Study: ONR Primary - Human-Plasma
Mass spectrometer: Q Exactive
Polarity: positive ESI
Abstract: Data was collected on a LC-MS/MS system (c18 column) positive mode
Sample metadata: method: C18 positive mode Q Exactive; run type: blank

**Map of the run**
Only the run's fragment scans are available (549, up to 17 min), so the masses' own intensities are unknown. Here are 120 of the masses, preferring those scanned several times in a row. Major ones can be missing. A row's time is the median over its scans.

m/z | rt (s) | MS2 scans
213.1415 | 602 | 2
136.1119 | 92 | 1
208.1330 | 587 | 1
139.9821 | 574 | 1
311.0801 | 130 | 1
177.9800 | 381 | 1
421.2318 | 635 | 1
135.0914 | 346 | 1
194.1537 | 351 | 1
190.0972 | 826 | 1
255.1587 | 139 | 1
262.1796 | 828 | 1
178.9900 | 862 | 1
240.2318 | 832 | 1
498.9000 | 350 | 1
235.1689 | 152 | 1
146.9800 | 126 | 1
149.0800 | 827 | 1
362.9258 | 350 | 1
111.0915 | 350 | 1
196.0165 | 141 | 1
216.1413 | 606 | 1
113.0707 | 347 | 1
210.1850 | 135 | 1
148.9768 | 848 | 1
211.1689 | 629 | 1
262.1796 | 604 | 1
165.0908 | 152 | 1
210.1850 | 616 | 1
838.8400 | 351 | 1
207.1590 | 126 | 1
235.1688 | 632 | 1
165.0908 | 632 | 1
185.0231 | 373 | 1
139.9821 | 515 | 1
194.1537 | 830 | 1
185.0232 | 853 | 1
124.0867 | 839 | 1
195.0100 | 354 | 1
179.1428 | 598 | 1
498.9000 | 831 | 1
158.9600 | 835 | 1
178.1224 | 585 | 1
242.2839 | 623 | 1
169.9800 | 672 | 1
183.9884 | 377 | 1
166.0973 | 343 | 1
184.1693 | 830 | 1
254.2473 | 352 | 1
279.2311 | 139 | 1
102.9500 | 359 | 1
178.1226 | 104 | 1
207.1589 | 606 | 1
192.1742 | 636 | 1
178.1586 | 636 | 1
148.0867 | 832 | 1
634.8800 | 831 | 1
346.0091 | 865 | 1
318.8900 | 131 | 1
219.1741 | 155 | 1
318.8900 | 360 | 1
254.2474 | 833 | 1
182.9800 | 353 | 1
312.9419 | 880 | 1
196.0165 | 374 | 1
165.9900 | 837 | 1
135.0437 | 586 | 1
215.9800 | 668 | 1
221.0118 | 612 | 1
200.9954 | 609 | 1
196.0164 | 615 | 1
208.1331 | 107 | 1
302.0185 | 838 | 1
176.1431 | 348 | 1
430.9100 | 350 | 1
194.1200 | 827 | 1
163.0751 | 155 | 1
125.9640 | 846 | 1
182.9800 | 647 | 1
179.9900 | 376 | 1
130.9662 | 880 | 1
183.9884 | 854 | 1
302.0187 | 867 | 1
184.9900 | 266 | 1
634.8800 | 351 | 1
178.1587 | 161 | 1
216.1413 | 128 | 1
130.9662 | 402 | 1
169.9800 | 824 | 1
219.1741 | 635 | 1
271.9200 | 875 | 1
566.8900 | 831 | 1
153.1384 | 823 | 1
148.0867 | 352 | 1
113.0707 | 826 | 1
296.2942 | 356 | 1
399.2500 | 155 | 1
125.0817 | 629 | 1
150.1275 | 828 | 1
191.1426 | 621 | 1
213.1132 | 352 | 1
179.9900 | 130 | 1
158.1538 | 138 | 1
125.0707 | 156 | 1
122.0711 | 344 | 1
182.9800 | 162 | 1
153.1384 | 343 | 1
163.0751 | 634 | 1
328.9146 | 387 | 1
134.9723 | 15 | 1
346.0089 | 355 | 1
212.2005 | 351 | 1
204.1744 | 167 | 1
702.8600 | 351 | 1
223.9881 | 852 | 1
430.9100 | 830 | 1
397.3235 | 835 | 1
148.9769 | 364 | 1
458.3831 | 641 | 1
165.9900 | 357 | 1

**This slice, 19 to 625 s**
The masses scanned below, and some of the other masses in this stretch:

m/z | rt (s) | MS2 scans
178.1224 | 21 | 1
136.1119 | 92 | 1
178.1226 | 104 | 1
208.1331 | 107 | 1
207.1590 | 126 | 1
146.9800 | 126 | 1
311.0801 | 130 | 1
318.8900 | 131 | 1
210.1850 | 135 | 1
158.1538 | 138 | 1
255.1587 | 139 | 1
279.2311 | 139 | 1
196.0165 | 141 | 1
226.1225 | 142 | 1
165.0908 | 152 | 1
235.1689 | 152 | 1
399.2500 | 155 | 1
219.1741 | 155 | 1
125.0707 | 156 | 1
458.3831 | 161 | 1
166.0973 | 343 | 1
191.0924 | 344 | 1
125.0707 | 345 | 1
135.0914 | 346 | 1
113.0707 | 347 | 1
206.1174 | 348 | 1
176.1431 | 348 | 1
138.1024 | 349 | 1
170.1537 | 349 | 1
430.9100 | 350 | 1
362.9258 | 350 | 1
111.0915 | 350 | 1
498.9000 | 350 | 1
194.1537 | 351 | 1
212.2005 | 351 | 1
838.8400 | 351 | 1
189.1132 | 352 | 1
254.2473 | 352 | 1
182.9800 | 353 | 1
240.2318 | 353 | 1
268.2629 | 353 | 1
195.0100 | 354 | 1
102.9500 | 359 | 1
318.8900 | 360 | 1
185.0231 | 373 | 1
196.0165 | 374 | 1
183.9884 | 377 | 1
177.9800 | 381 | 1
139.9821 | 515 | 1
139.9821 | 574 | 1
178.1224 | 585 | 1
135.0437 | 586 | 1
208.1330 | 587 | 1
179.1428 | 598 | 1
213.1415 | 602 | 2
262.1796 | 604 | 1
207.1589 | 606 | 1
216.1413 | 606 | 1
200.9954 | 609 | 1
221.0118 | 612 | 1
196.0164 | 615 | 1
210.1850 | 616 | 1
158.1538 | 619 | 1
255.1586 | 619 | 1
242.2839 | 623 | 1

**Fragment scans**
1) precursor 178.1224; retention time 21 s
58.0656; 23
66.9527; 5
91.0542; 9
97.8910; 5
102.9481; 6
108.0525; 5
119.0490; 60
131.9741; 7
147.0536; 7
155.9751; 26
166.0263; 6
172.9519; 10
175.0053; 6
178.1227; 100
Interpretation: The ion is C11H16NO+.
Fragment ions: 178.1227 C11H16NO+ (precursor) | 119.0490 C8H7O+ | 91.0542 C7H7+ | 58.0656 C3H8N+
Chance of each structure for C11H16NO [M]+: trimethyl(phenacyl)azanium, C[N+](C)(C)CC(=O)c1ccccc1, p=0.23 | (3-formylphenyl)methyl-trimethylazanium, C[N+](C)(C)Cc1cccc(C=O)c1, p=0.18 | (2-formylphenyl)methyl-trimethylazanium, C[N+](C)(C)Cc1ccccc1C=O, p=0.17 | (4-formylphenyl)methyl-trimethylazanium, C[N+](C)(C)Cc1ccc(C=O)cc1, p=0.04 | other, p=0.38

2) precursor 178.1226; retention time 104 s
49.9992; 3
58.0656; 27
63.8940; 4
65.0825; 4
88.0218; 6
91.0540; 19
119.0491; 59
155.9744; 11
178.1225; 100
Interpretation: The ion is C11H16NO+.
Fragment ions: 178.1225 C11H16NO+ (precursor) | 119.0491 C8H7O+ | 91.0540 C7H7+ | 58.0656 C3H8N+
Chance of each structure for C11H16NO [M]+: (3-formylphenyl)methyl-trimethylazanium, C[N+](C)(C)Cc1cccc(C=O)c1, p=0.17 | (2-formylphenyl)methyl-trimethylazanium, C[N+](C)(C)Cc1ccccc1C=O, p=0.17 | trimethyl(phenacyl)azanium, C[N+](C)(C)CC(=O)c1ccccc1, p=0.16 | (4-formylphenyl)methyl-trimethylazanium, C[N+](C)(C)Cc1ccc(C=O)cc1, p=0.04 | other, p=0.46

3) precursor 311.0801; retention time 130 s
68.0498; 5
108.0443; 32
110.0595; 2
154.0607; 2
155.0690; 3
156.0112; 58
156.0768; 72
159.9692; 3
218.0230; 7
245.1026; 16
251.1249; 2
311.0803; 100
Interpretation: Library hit: Sulfadimethoxine; C12H14N4O4S; [M+H]+; COc1cc(NS(=O)(=O)c2ccc(N)cc2)nc(OC)n1. A positional isomer or stereoisomer could give the same spectrum. Compound class: Benzene and substituted derivatives.
Fragment ions: 311.0803 C12H15N4O4S+ (precursor) | 245.1026 C12H13N4O2+ | 218.0230 C6H8N3O4S+ | 156.0768 C6H10N3O2+ | 156.0112 C6H6NO2S+ | 108.0443 C6H6NO+

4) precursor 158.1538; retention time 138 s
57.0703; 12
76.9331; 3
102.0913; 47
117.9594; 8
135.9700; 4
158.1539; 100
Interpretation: Likely formula C9H19NO ([M+H]+, ion C9H20NO+).
Fragment ions: 158.1539 C9H20NO+ (precursor) | 102.0913 C5H12NO+ | 57.0703 C4H9+

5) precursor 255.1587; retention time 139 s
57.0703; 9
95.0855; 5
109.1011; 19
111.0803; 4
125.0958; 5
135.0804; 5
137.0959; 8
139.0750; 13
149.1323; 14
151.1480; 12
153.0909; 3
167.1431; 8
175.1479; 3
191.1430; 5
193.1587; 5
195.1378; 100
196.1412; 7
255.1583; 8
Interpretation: The ion is C14H23O4+.
Fragment ions: 255.1583 C14H23O4+ (precursor) | 195.1378 C12H19O2+ | 193.1587 C13H21O+ | 191.1430 C13H19O+ | 167.1431 C11H19O+ | 151.1480 C11H19+ | 149.1323 C11H17+ | 139.0750 C8H11O2+ | 137.0959 C9H13O+ | 135.0804 C9H11O+ | 125.0958 C8H13O+ | 109.1011 C8H13+ | 95.0855 C7H11+ | 57.0703 C4H9+

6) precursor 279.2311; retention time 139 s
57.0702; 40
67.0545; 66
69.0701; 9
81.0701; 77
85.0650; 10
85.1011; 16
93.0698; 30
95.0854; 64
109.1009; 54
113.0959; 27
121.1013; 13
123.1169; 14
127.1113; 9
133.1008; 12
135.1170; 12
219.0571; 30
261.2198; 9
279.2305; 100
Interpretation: The ion is C18H31O2+. Likely class: Fatty Acyls.
Fragment ions: 279.2305 C18H31O2+ (precursor) | 135.1170 C10H15+ | 133.1008 C10H13+ | 127.1113 C8H15O+ | 123.1169 C9H15+ | 121.1013 C9H13+ | 113.0959 C7H13O+ | 109.1009 C8H13+ | 95.0854 C7H11+ | 93.0698 C7H9+ | 85.1011 C6H13+ | 85.0650 C5H9O+ | 81.0701 C6H9+ | 69.0701 C5H9+ | 67.0545 C5H7+ | 57.0702 C4H9+

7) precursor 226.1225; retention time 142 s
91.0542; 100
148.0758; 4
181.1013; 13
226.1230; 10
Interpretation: The ion is C15H16NO+.
Fragment ions: 226.1230 C15H16NO+ (precursor) | 181.1013 C14H13+ | 148.0758 C9H10NO+ | 91.0542 C7H7+

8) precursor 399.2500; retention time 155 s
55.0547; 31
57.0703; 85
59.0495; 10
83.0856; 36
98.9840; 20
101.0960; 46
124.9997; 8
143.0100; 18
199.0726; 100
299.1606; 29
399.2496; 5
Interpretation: [M+H]+ of C18H39O7P: Tri(butoxyethyl)phosphate, CCCCOCCOP(=O)(OCCOCCCC)OCCOCCCC, or an isomer much like it. Likely class: Organic phosphoric acids and derivatives.
Fragment ions: 399.2496 C18H40O7P+ (precursor) | 299.1606 C12H28O6P+ | 199.0726 C6H16O5P+ | 143.0100 C2H8O5P+ | 124.9997 C2H6O4P+ | 101.0960 C6H13O+ | 98.9840 H4O4P+ | 83.0856 C6H11+ | 59.0495 C3H7O+ | 57.0703 C4H9+ | 55.0547 C4H7+
Chance of each structure for C18H39O7P [M+H]+: Tri(butoxyethyl)phosphate, CCCCOCCOP(=O)(OCCOCCCC)OCCOCCCC, p=0.48 | other, p=0.52

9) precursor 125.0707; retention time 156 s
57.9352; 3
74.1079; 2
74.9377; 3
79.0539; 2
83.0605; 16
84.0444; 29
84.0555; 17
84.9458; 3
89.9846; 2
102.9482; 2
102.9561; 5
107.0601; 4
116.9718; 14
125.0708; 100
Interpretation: The ion is C6H9N2O+.
Fragment ions: 125.0708 C6H9N2O+ (precursor) | 107.0601 C6H7N2+ | 84.0444 C4H6NO+ | 83.0605 C4H7N2+

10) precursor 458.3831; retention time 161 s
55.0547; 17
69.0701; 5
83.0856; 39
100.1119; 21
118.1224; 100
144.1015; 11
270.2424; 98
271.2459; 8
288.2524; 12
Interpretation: The ion is C26H52NO5+. Likely class: Fatty Acyls.
Fragment ions: 288.2524 C16H34NO3+ | 270.2424 C16H32NO2+ | 144.1015 C7H14NO2+ | 118.1224 C6H16NO+ | 100.1119 C6H14N+ | 83.0856 C6H11+ | 69.0701 C5H9+ | 55.0547 C4H7+

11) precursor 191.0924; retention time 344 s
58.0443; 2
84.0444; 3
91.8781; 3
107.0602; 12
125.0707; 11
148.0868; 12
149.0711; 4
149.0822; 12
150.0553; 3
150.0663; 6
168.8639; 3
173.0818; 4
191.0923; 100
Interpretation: The ion is C9H11N4O+.
Fragment ions: 191.0923 C9H11N4O+ (precursor) | 173.0818 C9H9N4+ | 150.0663 C7H8N3O+ | 149.0822 C7H9N4+ | 149.0711 C8H9N2O+ | 148.0868 C8H10N3+ | 125.0707 C6H9N2O+ | 107.0602 C6H7N2+ | 84.0444 C4H6NO+

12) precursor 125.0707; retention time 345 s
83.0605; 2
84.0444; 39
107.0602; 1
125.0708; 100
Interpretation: The ion is C6H9N2O+.
Fragment ions: 125.0708 C6H9N2O+ (precursor) | 84.0444 C4H6NO+ | 83.0605 C4H7N2+

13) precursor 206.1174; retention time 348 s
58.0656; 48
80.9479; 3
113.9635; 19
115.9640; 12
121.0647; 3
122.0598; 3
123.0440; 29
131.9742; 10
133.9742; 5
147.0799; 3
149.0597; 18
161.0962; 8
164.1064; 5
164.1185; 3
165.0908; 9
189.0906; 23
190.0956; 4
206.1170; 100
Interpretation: The ion is C12H16NO2+.
Fragment ions: 206.1170 C12H16NO2+ (precursor) | 189.0906 C12H13O2+ | 165.0908 C10H13O2+ | 164.1064 C10H14NO+ | 161.0962 C11H13O+ | 149.0597 C9H9O2+ | 147.0799 C10H11O+ | 123.0440 C7H7O2+ | 122.0598 C7H8NO+ | 121.0647 C8H9O+ | 58.0656 C3H8N+

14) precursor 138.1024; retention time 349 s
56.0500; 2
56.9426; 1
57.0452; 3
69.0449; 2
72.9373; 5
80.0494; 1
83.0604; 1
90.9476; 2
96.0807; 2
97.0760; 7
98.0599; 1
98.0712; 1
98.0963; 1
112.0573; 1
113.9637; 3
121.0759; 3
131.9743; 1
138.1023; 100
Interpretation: The ion is C7H12N3+.
Fragment ions: 138.1023 C7H12N3+ (precursor) | 121.0759 C7H9N2+ | 98.0963 C6H12N+ | 98.0712 C4H8N3+ | 97.0760 C5H9N2+ | 96.0807 C6H10N+ | 83.0604 C4H7N2+ | 80.0494 C5H6N+ | 69.0449 C3H5N2+ | 57.0452 C2H5N2+ | 56.0500 C3H6N+

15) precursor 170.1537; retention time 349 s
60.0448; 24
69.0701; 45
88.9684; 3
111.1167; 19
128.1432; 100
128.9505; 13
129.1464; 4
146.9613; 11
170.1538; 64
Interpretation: The ion is C10H20NO+.
Fragment ions: 170.1538 C10H20NO+ (precursor) | 128.1432 C8H18N+ | 111.1167 C8H15+ | 69.0701 C5H9+ | 60.0448 C2H6NO+

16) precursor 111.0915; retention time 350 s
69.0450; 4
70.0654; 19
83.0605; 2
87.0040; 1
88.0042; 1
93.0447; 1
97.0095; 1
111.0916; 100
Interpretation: The ion is C6H11N2+.
Fragment ions: 111.0916 C6H11N2+ (precursor) | 83.0605 C4H7N2+ | 70.0654 C4H8N+ | 69.0450 C3H5N2+

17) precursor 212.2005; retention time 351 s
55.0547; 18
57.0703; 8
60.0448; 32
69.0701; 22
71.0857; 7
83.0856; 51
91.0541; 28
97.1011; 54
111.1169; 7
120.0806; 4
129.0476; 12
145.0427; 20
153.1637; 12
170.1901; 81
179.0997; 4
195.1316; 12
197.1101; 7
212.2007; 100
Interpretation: The ion is C13H26NO+.
Fragment ions: 212.2007 C13H26NO+ (precursor) | 170.1901 C11H24N+ | 153.1637 C11H21+ | 111.1169 C8H15+ | 97.1011 C7H13+ | 91.0541 C7H7+ | 83.0856 C6H11+ | 71.0857 C5H11+ | 69.0701 C5H9+ | 60.0448 C2H6NO+ | 57.0703 C4H9+ | 55.0547 C4H7+

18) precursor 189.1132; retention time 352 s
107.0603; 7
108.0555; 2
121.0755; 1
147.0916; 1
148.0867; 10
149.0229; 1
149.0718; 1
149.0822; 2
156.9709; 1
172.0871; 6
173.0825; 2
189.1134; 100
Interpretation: The ion is C10H13N4+.
Fragment ions: 189.1134 C10H13N4+ (precursor) | 173.0825 C9H9N4+ | 172.0871 C10H10N3+ | 149.0822 C7H9N4+ | 148.0867 C8H10N3+ | 147.0916 C9H11N2+ | 121.0755 C7H9N2+ | 108.0555 C5H6N3+ | 107.0603 C6H7N2+

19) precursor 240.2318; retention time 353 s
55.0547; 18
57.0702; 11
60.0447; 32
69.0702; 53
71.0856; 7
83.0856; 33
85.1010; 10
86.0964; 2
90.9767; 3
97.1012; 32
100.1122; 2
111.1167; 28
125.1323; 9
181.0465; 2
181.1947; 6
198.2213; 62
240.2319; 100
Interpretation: The ion is C15H30NO+.
Fragment ions: 240.2319 C15H30NO+ (precursor) | 198.2213 C13H28N+ | 181.1947 C13H25+ | 125.1323 C9H17+ | 111.1167 C8H15+ | 97.1012 C7H13+ | 85.1010 C6H13+ | 83.0856 C6H11+ | 71.0856 C5H11+ | 69.0702 C5H9+ | 60.0447 C2H6NO+ | 57.0702 C4H9+ | 55.0547 C4H7+

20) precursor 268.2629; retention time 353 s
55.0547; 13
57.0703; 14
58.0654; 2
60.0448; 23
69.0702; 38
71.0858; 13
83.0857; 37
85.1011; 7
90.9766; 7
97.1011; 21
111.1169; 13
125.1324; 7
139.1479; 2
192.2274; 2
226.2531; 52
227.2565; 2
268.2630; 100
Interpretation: Tentative composition C17H34NO+.
Fragment ions: 268.2630 C17H34NO+ (precursor) | 226.2531 C15H32N+ | 139.1479 C10H19+ | 125.1324 C9H17+ | 111.1169 C8H15+ | 97.1011 C7H13+ | 85.1011 C6H13+ | 83.0857 C6H11+ | 71.0858 C5H11+ | 69.0702 C5H9+ | 60.0448 C2H6NO+ | 57.0703 C4H9+ | 55.0547 C4H7+

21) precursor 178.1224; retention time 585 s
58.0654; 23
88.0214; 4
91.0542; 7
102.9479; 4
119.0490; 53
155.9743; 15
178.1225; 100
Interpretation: The ion is C11H16NO+.
Fragment ions: 178.1225 C11H16NO+ (precursor) | 119.0490 C8H7O+ | 91.0542 C7H7+ | 58.0654 C3H8N+
Chance of each structure for C11H16NO [M]+: trimethyl(phenacyl)azanium, C[N+](C)(C)CC(=O)c1ccccc1, p=0.23 | (3-formylphenyl)methyl-trimethylazanium, C[N+](C)(C)Cc1cccc(C=O)c1, p=0.18 | (2-formylphenyl)methyl-trimethylazanium, C[N+](C)(C)Cc1ccccc1C=O, p=0.17 | (4-formylphenyl)methyl-trimethylazanium, C[N+](C)(C)Cc1ccc(C=O)cc1, p=0.04 | other, p=0.38

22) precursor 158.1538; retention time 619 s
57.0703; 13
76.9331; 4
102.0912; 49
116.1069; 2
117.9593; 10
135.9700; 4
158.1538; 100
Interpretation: Likely formula C9H19NO ([M+H]+, ion C9H20NO+).
Fragment ions: 158.1538 C9H20NO+ (precursor) | 102.0912 C5H12NO+ | 57.0703 C4H9+

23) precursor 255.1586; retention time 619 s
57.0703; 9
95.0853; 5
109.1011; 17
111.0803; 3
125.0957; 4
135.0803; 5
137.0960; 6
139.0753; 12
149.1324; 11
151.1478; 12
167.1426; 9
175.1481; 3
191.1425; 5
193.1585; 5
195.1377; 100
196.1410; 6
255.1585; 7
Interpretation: The ion is C14H23O4+.
Fragment ions: 255.1585 C14H23O4+ (precursor) | 195.1377 C12H19O2+ | 193.1585 C13H21O+ | 191.1425 C13H19O+ | 167.1426 C11H19O+ | 151.1478 C11H19+ | 149.1324 C11H17+ | 139.0753 C8H11O2+ | 137.0960 C9H13O+ | 135.0803 C9H11O+ | 125.0957 C8H13O+ | 109.1011 C8H13+ | 95.0853 C7H11+ | 57.0703 C4H9+

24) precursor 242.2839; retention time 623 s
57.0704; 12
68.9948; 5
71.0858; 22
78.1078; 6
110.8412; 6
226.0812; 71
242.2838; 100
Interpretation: The ion is C16H36N+.

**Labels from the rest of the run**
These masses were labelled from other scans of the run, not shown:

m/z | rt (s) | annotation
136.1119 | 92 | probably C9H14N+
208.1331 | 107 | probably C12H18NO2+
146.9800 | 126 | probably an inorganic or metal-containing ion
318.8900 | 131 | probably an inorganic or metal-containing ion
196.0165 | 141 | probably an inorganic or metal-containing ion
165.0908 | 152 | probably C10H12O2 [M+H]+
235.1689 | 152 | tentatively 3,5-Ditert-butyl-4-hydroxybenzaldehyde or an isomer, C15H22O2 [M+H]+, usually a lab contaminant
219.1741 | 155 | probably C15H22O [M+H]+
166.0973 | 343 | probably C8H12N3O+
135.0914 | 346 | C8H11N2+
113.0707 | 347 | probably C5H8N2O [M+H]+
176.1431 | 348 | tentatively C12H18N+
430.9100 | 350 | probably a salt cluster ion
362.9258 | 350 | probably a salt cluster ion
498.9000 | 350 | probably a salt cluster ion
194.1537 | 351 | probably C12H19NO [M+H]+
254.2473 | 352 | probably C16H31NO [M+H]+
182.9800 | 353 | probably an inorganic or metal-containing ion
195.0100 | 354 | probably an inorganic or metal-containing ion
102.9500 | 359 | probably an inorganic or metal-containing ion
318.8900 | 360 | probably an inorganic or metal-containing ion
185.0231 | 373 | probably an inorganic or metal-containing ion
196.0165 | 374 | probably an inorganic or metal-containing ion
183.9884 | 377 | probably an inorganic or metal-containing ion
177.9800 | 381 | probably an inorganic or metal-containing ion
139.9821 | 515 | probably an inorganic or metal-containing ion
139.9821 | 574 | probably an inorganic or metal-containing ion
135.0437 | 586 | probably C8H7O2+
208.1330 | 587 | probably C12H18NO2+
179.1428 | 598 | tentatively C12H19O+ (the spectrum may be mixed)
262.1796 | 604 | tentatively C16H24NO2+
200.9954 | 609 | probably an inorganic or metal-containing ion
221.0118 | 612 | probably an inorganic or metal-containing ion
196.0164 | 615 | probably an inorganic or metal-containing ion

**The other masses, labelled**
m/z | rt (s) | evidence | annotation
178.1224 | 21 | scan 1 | C11H16NO+
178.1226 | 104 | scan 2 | C11H16NO+
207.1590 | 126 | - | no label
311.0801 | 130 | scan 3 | putatively Sulfadimethoxine, C12H14N4O4S [M+H]+, often an added standard
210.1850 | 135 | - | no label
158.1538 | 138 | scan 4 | probably C9H19NO [M+H]+
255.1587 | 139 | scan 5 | C14H23O4+
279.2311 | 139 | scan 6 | C18H31O2+
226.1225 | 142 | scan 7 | C15H16NO+
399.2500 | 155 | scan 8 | Tri(butoxyethyl)phosphate or an isomer, C18H39O7P [M+H]+, usually a lab contaminant
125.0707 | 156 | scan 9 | C6H9N2O+
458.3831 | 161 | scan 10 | C26H52NO5+
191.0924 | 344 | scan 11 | C9H11N4O+
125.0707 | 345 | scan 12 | C6H9N2O+
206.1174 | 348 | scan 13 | C12H16NO2+
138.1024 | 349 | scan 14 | C7H12N3+
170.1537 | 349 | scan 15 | C10H20NO+
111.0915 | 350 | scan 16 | C6H11N2+
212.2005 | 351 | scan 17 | C13H26NO+
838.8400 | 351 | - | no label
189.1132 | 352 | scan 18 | C10H13N4+
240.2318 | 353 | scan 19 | C15H30NO+
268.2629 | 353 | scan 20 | tentatively C17H34NO+
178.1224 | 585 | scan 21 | C11H16NO+
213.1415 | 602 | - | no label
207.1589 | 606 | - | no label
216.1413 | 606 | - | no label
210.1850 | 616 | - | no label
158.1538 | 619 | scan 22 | probably C9H19NO [M+H]+
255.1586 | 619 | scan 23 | C14H23O4+
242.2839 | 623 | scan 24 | probably C16H36N+